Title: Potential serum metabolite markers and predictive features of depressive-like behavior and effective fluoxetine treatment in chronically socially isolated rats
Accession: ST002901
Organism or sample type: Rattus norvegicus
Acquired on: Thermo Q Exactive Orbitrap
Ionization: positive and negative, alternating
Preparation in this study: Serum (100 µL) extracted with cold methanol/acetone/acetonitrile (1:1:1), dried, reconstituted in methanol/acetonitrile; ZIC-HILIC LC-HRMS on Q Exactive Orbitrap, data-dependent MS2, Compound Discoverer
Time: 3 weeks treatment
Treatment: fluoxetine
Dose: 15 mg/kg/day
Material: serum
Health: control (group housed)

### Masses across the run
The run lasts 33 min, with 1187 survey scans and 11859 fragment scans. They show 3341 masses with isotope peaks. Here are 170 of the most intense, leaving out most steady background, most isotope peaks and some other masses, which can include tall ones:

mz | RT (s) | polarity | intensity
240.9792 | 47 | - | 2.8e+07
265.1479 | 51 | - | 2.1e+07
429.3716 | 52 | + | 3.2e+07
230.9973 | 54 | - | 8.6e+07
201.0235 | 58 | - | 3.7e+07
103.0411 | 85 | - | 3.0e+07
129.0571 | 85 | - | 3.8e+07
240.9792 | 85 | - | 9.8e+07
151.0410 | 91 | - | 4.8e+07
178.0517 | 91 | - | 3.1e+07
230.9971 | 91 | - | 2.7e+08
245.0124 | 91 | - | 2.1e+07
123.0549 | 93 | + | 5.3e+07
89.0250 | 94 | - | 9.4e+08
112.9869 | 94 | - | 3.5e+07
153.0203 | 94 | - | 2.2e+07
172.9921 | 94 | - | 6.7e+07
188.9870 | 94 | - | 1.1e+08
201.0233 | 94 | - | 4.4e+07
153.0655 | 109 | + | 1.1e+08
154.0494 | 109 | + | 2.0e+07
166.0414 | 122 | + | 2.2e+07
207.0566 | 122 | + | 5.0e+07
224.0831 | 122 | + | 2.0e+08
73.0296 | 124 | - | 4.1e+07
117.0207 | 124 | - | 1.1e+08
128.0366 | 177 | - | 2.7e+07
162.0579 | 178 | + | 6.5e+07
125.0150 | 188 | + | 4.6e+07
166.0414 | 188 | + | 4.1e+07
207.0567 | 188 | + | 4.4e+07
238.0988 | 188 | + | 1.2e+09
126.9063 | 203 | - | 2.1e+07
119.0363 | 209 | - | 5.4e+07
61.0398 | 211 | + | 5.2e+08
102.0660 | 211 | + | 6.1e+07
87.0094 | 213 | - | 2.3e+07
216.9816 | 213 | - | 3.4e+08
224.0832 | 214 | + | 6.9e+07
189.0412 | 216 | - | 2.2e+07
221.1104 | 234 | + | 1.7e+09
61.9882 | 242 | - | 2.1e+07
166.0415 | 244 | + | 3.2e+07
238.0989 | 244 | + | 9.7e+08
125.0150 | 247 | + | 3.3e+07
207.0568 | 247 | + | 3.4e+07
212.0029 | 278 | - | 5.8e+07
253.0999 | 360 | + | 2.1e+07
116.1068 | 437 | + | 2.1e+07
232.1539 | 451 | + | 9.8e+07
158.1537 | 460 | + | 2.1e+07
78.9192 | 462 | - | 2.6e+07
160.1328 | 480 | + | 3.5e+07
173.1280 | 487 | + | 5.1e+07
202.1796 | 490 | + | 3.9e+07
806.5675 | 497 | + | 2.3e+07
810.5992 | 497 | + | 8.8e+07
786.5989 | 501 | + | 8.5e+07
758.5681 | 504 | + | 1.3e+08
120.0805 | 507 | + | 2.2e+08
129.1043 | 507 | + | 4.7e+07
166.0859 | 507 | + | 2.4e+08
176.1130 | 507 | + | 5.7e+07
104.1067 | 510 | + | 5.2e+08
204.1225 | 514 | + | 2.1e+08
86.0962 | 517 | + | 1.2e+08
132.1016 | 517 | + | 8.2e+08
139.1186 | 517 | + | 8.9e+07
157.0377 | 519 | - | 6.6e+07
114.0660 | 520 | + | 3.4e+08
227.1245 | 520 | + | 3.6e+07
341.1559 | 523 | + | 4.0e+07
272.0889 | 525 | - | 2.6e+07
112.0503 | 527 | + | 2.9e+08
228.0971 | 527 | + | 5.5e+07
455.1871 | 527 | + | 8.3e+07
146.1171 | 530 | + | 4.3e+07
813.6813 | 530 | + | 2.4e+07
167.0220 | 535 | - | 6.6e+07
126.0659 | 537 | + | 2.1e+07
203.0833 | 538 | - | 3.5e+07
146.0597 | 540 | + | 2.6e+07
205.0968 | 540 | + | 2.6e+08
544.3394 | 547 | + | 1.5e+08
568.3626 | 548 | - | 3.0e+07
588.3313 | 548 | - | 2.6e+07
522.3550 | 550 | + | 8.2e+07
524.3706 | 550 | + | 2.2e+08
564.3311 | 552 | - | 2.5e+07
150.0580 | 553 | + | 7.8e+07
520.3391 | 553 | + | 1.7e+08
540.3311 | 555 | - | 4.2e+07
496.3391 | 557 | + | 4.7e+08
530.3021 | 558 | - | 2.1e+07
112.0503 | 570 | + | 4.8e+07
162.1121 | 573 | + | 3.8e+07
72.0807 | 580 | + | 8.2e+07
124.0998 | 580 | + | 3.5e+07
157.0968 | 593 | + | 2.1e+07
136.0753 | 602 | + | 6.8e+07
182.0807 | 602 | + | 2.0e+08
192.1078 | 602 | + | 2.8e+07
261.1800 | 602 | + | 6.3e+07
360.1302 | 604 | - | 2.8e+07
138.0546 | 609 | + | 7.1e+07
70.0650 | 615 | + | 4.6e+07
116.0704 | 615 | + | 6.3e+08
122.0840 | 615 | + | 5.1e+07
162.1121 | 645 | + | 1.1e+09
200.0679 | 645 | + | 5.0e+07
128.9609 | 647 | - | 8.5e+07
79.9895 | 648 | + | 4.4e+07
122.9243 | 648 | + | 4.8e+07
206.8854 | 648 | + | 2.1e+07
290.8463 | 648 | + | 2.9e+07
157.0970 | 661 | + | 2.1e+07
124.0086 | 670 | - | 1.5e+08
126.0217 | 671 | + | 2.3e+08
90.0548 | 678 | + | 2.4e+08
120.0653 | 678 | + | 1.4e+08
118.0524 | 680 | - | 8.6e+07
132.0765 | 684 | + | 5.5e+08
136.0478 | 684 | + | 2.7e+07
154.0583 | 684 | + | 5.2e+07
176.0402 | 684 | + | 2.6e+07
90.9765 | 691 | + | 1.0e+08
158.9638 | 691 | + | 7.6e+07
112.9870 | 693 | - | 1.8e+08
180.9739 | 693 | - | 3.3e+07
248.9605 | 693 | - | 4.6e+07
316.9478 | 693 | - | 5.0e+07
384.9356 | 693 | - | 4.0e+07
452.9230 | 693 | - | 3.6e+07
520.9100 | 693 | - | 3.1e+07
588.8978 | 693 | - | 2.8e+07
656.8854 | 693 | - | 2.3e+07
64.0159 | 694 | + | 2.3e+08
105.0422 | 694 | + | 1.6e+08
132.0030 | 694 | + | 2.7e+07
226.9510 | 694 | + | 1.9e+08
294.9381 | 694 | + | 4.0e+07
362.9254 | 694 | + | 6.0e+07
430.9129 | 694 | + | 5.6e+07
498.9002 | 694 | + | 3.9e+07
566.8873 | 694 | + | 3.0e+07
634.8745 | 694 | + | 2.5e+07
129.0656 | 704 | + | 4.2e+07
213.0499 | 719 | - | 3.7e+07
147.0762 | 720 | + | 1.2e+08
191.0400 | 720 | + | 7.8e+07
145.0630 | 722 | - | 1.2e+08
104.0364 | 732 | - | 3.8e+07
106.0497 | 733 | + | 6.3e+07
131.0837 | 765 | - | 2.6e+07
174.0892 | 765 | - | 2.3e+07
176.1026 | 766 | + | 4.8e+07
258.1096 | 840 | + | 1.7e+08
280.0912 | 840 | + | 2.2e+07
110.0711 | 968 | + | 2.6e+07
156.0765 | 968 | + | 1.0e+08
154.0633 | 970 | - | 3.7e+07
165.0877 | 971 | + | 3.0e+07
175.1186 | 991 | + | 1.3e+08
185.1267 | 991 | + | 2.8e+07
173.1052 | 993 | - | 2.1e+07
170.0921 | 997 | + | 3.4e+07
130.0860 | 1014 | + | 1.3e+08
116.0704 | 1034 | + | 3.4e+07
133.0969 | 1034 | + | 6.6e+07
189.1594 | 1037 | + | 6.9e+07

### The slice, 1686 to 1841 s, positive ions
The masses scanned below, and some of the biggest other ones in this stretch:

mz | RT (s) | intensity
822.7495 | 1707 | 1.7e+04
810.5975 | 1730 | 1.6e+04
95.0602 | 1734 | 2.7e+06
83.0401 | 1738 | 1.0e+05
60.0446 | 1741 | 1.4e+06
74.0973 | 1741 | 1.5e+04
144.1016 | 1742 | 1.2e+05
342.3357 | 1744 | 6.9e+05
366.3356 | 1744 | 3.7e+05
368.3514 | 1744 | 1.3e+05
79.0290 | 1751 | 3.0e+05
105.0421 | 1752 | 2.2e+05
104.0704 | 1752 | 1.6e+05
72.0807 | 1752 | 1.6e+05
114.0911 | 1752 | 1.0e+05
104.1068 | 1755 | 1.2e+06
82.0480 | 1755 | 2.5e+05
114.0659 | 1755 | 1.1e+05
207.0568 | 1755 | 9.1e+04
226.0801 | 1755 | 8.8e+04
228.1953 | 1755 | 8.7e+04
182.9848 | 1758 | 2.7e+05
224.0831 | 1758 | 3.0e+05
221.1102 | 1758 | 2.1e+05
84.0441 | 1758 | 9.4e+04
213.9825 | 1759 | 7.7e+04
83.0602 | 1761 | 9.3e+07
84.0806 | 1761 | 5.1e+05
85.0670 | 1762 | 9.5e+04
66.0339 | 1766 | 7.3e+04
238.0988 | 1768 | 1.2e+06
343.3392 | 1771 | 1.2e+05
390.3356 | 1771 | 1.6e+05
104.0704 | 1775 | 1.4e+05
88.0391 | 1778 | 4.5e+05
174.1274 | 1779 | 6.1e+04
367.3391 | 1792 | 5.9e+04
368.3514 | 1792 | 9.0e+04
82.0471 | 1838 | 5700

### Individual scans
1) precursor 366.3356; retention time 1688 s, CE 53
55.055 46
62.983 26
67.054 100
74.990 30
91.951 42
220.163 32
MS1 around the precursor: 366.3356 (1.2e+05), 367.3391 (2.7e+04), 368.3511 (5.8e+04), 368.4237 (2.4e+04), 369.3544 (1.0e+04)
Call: Best ion formula, uncertain: C23H44NO2+. Confidence 0.83.
Peaks:
  67.054: C5H7+
  55.055: C4H7+

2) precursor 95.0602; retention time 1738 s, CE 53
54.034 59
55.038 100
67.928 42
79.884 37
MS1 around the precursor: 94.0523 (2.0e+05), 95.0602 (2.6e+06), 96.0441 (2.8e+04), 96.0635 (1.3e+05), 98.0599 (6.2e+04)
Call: Best ion formula, uncertain: C5H7N2+. Much of the strong signal is not assigned to this ion.

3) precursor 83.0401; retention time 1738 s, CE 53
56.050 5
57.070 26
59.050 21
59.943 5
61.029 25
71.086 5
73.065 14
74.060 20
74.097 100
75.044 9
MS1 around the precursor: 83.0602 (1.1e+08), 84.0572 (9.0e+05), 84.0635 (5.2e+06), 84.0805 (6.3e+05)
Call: No confident match or formula. The spectrum may be mixed.

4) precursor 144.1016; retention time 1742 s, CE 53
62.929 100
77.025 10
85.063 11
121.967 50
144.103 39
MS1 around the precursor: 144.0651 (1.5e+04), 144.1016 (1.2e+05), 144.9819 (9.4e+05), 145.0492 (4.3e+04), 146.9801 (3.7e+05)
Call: Best ion formula, uncertain: C7H14NO2+. Much of the strong signal is not assigned to this ion.

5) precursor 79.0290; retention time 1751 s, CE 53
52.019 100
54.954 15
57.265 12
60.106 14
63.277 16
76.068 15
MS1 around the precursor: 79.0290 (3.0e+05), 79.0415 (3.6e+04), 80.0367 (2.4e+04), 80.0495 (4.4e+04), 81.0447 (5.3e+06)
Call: C4H3N2+; most likely C4H2N2 as [M+H]+. No structure assigned. Confidence 0.73.
Peaks:
  52.019: C3H2N+
Chance of each structure for C4H2N2 [M+H]+:
  fumaronitrile, N#CC=CC#N, p=12%
  not listed, p=88%

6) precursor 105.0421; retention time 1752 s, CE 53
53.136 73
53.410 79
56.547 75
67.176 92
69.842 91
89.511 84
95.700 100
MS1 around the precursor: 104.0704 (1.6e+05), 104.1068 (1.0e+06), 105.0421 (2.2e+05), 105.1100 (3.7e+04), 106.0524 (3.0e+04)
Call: Composition C4H6N2Na+; not identified further. Another ion of the same compound would help confirm this. Much of the strong signal is not assigned to this ion.

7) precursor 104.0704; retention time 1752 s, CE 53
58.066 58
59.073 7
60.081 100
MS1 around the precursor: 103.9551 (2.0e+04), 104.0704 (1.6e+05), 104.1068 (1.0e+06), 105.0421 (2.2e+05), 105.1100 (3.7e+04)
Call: C4H10NO2+; most likely C4H9NO2 as [M+H]+. No structure assigned. Confidence 0.74. The spectrum may be mixed.
Peaks:
  60.081: C3H10N+
  58.066: C3H8N+

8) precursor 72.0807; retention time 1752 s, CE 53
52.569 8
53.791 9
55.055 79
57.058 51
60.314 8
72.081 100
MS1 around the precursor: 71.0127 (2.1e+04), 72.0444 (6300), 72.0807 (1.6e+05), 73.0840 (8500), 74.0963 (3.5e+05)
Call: C4H10N+; most likely C4H9N as [M+H]+. No structure assigned. Confidence 0.91.
Peaks:
  72.081: C4H10N+ precursor
  55.055: C4H7+
Chance of each structure:
  Pyrrolidine, C1CCNC1 as [M+H]+, p=26%
  1-amino-2-methylpropan-2-ol, CC(C)(O)CN as [M+H-H2O]+, p=5%
  not listed, p=69%

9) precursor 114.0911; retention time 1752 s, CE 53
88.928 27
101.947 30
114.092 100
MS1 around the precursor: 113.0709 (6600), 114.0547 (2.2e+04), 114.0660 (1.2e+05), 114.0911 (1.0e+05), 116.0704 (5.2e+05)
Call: Best ion formula, uncertain: C6H12NO+. A better scan would help confirm this. The spectrum may be mixed.

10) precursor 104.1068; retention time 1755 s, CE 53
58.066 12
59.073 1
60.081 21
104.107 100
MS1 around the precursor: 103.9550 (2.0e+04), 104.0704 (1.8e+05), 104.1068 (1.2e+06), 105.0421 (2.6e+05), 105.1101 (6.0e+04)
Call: Tentatively Choline, C[N+](C)(C)CCO (C5H14NO, [M]+). Confidence 0.67. Class: Organonitrogen compounds.
Peaks:
  104.107: C5H14NO+ precursor
  60.081: C3H10N+
  58.066: C3H8N+
Chance of each structure for C5H14NO [M]+:
  Choline, C[N+](C)(C)CCO, p=67%
  not listed, p=33%

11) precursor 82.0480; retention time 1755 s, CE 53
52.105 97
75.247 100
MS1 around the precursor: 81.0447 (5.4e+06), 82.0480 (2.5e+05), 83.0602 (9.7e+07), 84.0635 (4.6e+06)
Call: Best ion formula, uncertain: C4H5N2+. The selected precursor is its M+1 isotope peak.

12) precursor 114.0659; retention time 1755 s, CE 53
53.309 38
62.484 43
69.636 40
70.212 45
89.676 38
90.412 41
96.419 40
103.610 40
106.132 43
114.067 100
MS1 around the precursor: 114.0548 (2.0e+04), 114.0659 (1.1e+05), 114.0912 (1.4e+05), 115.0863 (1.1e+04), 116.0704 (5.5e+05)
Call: Best ion formula, uncertain: C4H8N3O+. A better scan would help confirm this. Much of the strong signal is not assigned to this ion. The spectrum may be mixed.

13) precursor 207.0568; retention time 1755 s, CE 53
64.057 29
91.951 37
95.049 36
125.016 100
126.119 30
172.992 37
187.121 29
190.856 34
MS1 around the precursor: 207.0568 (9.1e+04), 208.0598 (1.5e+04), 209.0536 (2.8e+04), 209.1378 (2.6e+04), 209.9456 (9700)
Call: Best ion formula, uncertain: C12H12ClO+. Another ion of the same compound would help confirm this. Much of the strong signal is not assigned to this ion.

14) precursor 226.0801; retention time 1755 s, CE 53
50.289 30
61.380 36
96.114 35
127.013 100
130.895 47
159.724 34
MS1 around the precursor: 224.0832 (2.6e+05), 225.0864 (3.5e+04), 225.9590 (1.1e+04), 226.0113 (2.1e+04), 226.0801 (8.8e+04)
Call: Best ion formula, uncertain: C12H15ClNO+. The selected precursor is its M+2 isotope peak.

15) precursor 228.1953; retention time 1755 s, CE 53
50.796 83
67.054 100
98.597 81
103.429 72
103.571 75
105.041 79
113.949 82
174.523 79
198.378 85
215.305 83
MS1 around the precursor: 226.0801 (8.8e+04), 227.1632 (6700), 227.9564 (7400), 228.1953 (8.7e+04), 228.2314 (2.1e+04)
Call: Composition C13H26NO2+; not identified further. Much of the strong signal is not assigned to this ion.

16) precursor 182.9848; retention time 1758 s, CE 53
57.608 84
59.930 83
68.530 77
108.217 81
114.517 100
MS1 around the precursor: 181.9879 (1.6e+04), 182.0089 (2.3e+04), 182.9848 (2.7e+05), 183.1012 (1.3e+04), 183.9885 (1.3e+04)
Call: Reads as inorganic or metal-containing ion. A better scan would help confirm this. Confidence 0.78.

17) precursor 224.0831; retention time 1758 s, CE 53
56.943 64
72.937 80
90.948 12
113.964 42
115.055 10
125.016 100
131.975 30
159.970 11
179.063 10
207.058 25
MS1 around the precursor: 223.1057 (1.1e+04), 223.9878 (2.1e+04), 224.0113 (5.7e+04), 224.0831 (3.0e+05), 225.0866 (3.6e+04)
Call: Losses from the precursor: NH3 to 207.058, CH3NO to 179.063.

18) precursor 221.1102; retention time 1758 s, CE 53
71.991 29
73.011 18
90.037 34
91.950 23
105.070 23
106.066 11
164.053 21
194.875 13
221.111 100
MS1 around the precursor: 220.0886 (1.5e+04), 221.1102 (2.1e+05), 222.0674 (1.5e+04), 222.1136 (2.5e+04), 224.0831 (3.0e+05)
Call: Xylazine, Cc1cccc(C)c1NC1=NCCCS1 or a close isomer (C12H16N2S, [M+H]+). Confidence 0.91.
Peaks:
  221.111: C12H17N2S+ precursor
  164.053: C9H10NS+
  106.066: C7H8N+
  105.070: C8H9+
  90.037: C3H8NS+
  73.011: C3H5S+
  71.991: C2H2NS+
Chance of each structure for C12H16N2S [M+H]+:
  Xylazine, Cc1cccc(C)c1NC1=NCCCS1, p=45%
  not listed, p=55%

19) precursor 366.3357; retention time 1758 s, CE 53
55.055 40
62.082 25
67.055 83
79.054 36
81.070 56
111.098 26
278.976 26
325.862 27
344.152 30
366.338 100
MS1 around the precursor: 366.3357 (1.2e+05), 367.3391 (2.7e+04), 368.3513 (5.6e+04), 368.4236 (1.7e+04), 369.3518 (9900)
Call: Best ion formula, uncertain: C23H44NO2+. Confidence 0.84.
Peaks:
  366.338: C23H44NO2+ precursor
  81.070: C6H9+
  79.054: C6H7+
  67.055: C5H7+
  55.055: C4H7+

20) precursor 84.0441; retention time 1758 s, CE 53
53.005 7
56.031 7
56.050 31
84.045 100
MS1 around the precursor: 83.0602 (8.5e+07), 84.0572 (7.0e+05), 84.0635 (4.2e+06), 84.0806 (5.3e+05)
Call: C4H6NO+; most likely C4H5NO as [M+H]+. No structure assigned. Confidence 0.70. The spectrum may be mixed.
Peaks:
  84.045: C4H6NO+ precursor
  56.050: C3H6N+

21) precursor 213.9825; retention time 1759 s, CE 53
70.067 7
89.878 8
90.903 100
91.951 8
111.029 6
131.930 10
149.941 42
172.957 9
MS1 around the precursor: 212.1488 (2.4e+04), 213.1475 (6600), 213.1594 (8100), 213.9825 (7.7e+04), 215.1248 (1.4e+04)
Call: Reads as inorganic or metal-containing ion. Confidence 0.80.

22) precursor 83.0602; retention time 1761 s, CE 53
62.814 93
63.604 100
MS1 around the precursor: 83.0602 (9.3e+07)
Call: Composition C4H7N2+; not identified further. A better scan would help confirm this. Much of the strong signal is not assigned to this ion.

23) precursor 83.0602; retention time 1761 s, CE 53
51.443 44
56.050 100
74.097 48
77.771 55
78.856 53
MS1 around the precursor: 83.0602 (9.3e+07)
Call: C4H7N2+; most likely C4H6N2 as [M+H]+. No structure assigned. Much of the strong signal is not assigned to this ion.

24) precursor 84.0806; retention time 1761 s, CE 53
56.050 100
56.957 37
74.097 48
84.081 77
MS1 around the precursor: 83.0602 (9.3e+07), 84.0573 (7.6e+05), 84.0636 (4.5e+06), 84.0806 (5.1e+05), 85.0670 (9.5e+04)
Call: C5H10N+; most likely C5H9N as [M+H]+. No structure assigned. Confidence 0.75. The spectrum may be mixed.
Peaks:
  84.081: C5H10N+ precursor
  56.050: C3H6N+
Chance of each structure for C5H9N [M+H]+:
  Pentanenitrile, CCCCC#N, p=33%
  2-Methylbutyronitrile, CCC(C)C#N, p=4%
  1-methyl-1-azaspiro[2.2]pentane, CN1CC12CC2, p=3%
  not listed, p=60%

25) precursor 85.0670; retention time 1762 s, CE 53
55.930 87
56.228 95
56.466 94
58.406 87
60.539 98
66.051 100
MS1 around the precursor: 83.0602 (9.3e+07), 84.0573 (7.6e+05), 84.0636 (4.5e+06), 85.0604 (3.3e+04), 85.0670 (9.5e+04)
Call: Best ion formula, uncertain: C4H7N2+. The selected precursor is its M+2 isotope peak.

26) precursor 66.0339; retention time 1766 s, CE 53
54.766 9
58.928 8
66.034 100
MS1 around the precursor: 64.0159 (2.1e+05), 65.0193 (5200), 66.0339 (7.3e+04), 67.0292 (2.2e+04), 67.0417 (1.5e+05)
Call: Best ion formula, uncertain: C4H4N+. Another ion of the same compound would help confirm this.

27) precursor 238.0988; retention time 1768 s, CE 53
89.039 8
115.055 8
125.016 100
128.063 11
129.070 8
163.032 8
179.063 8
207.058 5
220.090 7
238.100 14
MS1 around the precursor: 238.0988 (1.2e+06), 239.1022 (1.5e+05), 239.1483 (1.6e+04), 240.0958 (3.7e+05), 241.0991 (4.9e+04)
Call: Neutral formula C13H16ClNO ([M+H]+); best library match Ketamine, SMILES CNC1(c2ccccc2Cl)CCCCC1=O.
Peaks:
  238.100: C13H17ClNO+ precursor
  163.032: C10H8Cl+
  129.070: C10H9+
  128.063: C10H8+•
  125.016: C7H6Cl+ chlorobenzyl
  115.055: C9H7+
  89.039: C7H5+

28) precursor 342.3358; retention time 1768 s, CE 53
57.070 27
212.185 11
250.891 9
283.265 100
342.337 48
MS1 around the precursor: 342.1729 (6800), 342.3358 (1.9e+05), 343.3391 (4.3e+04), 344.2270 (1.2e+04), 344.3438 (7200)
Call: Composition C21H44NO2+; not identified further. Confidence 0.98.
Peaks:
  342.337: C21H44NO2+ precursor
  283.265: C18H35O2+
  57.070: C4H9+

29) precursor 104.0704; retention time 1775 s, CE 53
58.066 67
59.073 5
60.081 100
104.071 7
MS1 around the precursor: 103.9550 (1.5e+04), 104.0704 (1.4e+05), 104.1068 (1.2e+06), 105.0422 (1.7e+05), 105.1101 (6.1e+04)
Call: C4H10NO2+; most likely C4H9NO2 as [M+H]+. No structure assigned. Confidence 0.74. The spectrum may be mixed.
Peaks:
  104.071: C4H10NO2+ precursor
  60.081: C3H10N+
  58.066: C3H8N+

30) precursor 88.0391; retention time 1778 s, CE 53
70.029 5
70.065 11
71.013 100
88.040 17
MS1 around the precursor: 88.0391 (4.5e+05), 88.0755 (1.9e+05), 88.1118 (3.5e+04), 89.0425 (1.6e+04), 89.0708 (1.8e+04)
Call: Composition C3H6NO2+; not identified further. Confidence 1.00.
Peaks:
  88.040: C3H6NO2+ precursor
  71.013: C3H3O2+
  70.029: C3H4NO+

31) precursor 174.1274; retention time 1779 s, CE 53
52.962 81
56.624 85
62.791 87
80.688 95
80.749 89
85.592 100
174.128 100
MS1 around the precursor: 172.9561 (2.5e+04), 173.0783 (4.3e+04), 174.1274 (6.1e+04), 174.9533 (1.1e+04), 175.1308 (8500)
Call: Best ion formula, uncertain: C12H16N+. A better scan would help confirm this. Much of the strong signal is not assigned to this ion.

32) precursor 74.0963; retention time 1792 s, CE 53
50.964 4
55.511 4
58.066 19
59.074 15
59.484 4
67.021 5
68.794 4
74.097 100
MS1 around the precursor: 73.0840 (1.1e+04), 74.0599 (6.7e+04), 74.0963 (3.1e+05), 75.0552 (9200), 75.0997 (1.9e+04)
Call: C4H12N+; most likely C4H11N as [M+H]+. No structure assigned. Confidence 0.89.
Peaks:
  74.097: C4H12N+ precursor
  58.066: C3H8N+
Chance of each structure:
  N,N-Dimethylethylamine, CCN(C)C as [M+H]+, p=11%
  Diethylamine, CCNCC as [M+H]+, p=5%
  Tetramethylammonium, C[N+](C)(C)C as [M]+, p=4%
  Sec-Butylamine, CCC(C)N as [M+H]+, p=4%
  not listed, p=76%

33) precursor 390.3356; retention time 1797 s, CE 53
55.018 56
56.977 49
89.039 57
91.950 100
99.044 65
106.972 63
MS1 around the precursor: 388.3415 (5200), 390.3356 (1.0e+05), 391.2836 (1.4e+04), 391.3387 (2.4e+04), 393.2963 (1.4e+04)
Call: Best ion formula, uncertain: C25H44NO2+. A better scan would help confirm this. Much of the strong signal is not assigned to this ion.

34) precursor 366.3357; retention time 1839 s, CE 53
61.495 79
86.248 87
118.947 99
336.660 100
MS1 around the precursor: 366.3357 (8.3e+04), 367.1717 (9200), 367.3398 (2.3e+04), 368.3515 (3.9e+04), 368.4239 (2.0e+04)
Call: Composition C23H44NO2+; not identified further. A better scan would help confirm this. Much of the strong signal is not assigned to this ion.

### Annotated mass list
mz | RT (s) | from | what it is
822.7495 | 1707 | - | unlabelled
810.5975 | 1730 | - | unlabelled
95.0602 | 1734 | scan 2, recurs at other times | tentatively C5H7N2+ (the spectrum may be mixed) (perhaps background, or a peak's tail)
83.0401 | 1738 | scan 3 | unlabelled
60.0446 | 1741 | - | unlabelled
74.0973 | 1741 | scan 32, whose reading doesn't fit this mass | unlabelled
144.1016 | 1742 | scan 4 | tentatively C7H14NO2+ (the spectrum may be mixed)
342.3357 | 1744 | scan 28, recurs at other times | C21H44NO2+ (perhaps background, or a peak's tail)
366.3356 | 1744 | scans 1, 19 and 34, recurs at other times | tentatively C23H44NO2+ (perhaps background, or a peak's tail)
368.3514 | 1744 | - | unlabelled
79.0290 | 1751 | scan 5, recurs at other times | probably C4H2N2 [M+H]+ (perhaps background, or a peak's tail)
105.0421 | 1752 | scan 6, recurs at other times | probably C4H6N2Na+ (the spectrum may be mixed) (perhaps background, or a peak's tail)
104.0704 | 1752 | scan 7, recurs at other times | probably C4H9NO2 [M+H]+ (the spectrum may be mixed) (perhaps background, or a peak's tail)
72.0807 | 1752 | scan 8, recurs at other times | probably C4H9N [M+H]+ (perhaps background, or a peak's tail)
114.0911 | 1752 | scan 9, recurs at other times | tentatively C6H12NO+ (the spectrum may be mixed) (perhaps background, or a peak's tail)
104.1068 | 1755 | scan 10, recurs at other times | tentatively Choline, C5H14NO [M]+ (perhaps background, or a peak's tail)
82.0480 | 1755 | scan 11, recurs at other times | perhaps an isotope peak of C4H5N2+ (perhaps background, or a peak's tail)
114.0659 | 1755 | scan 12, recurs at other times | tentatively C4H8N3O+ (the spectrum may be mixed) (perhaps background, or a peak's tail)
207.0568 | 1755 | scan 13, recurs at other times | tentatively C12H12ClO+ (the spectrum may be mixed) (perhaps background, or a peak's tail)
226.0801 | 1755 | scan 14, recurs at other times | perhaps an isotope peak of C12H15ClNO+ (perhaps background, or a peak's tail)
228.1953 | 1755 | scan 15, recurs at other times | probably C13H26NO2+ (the spectrum may be mixed) (perhaps background, or a peak's tail)
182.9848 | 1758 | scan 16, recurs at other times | probably an inorganic or metal-containing ion (perhaps background, or a peak's tail)
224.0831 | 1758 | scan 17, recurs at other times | unlabelled (perhaps background, or a peak's tail)
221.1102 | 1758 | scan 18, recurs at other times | Xylazine or an isomer, C12H16N2S [M+H]+ (perhaps background, or a peak's tail)
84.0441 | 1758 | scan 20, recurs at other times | probably C4H5NO [M+H]+ (the spectrum may be mixed) (perhaps background, or a peak's tail)
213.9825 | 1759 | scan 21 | probably an inorganic or metal-containing ion
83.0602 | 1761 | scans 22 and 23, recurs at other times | probably C4H6N2 [M+H]+ (the spectrum may be mixed) (perhaps background, or a peak's tail)
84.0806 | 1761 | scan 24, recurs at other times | probably C5H9N [M+H]+ (the spectrum may be mixed) (perhaps background, or a peak's tail)
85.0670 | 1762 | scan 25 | perhaps an isotope peak of C4H7N2+
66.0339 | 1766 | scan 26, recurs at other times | tentatively C4H4N+ (perhaps background, or a peak's tail)
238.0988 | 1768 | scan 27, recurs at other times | putatively Ketamine, C13H16ClNO [M+H]+ (perhaps background, or a peak's tail)
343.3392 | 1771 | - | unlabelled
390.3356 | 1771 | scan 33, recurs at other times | tentatively C25H44NO2+ (the spectrum may be mixed) (perhaps background, or a peak's tail)
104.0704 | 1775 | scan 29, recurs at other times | probably C4H9NO2 [M+H]+ (the spectrum may be mixed) (perhaps background, or a peak's tail)
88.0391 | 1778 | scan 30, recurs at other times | C3H6NO2+ (perhaps background, or a peak's tail)
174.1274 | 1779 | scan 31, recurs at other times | tentatively C12H16N+ (the spectrum may be mixed) (perhaps background, or a peak's tail)
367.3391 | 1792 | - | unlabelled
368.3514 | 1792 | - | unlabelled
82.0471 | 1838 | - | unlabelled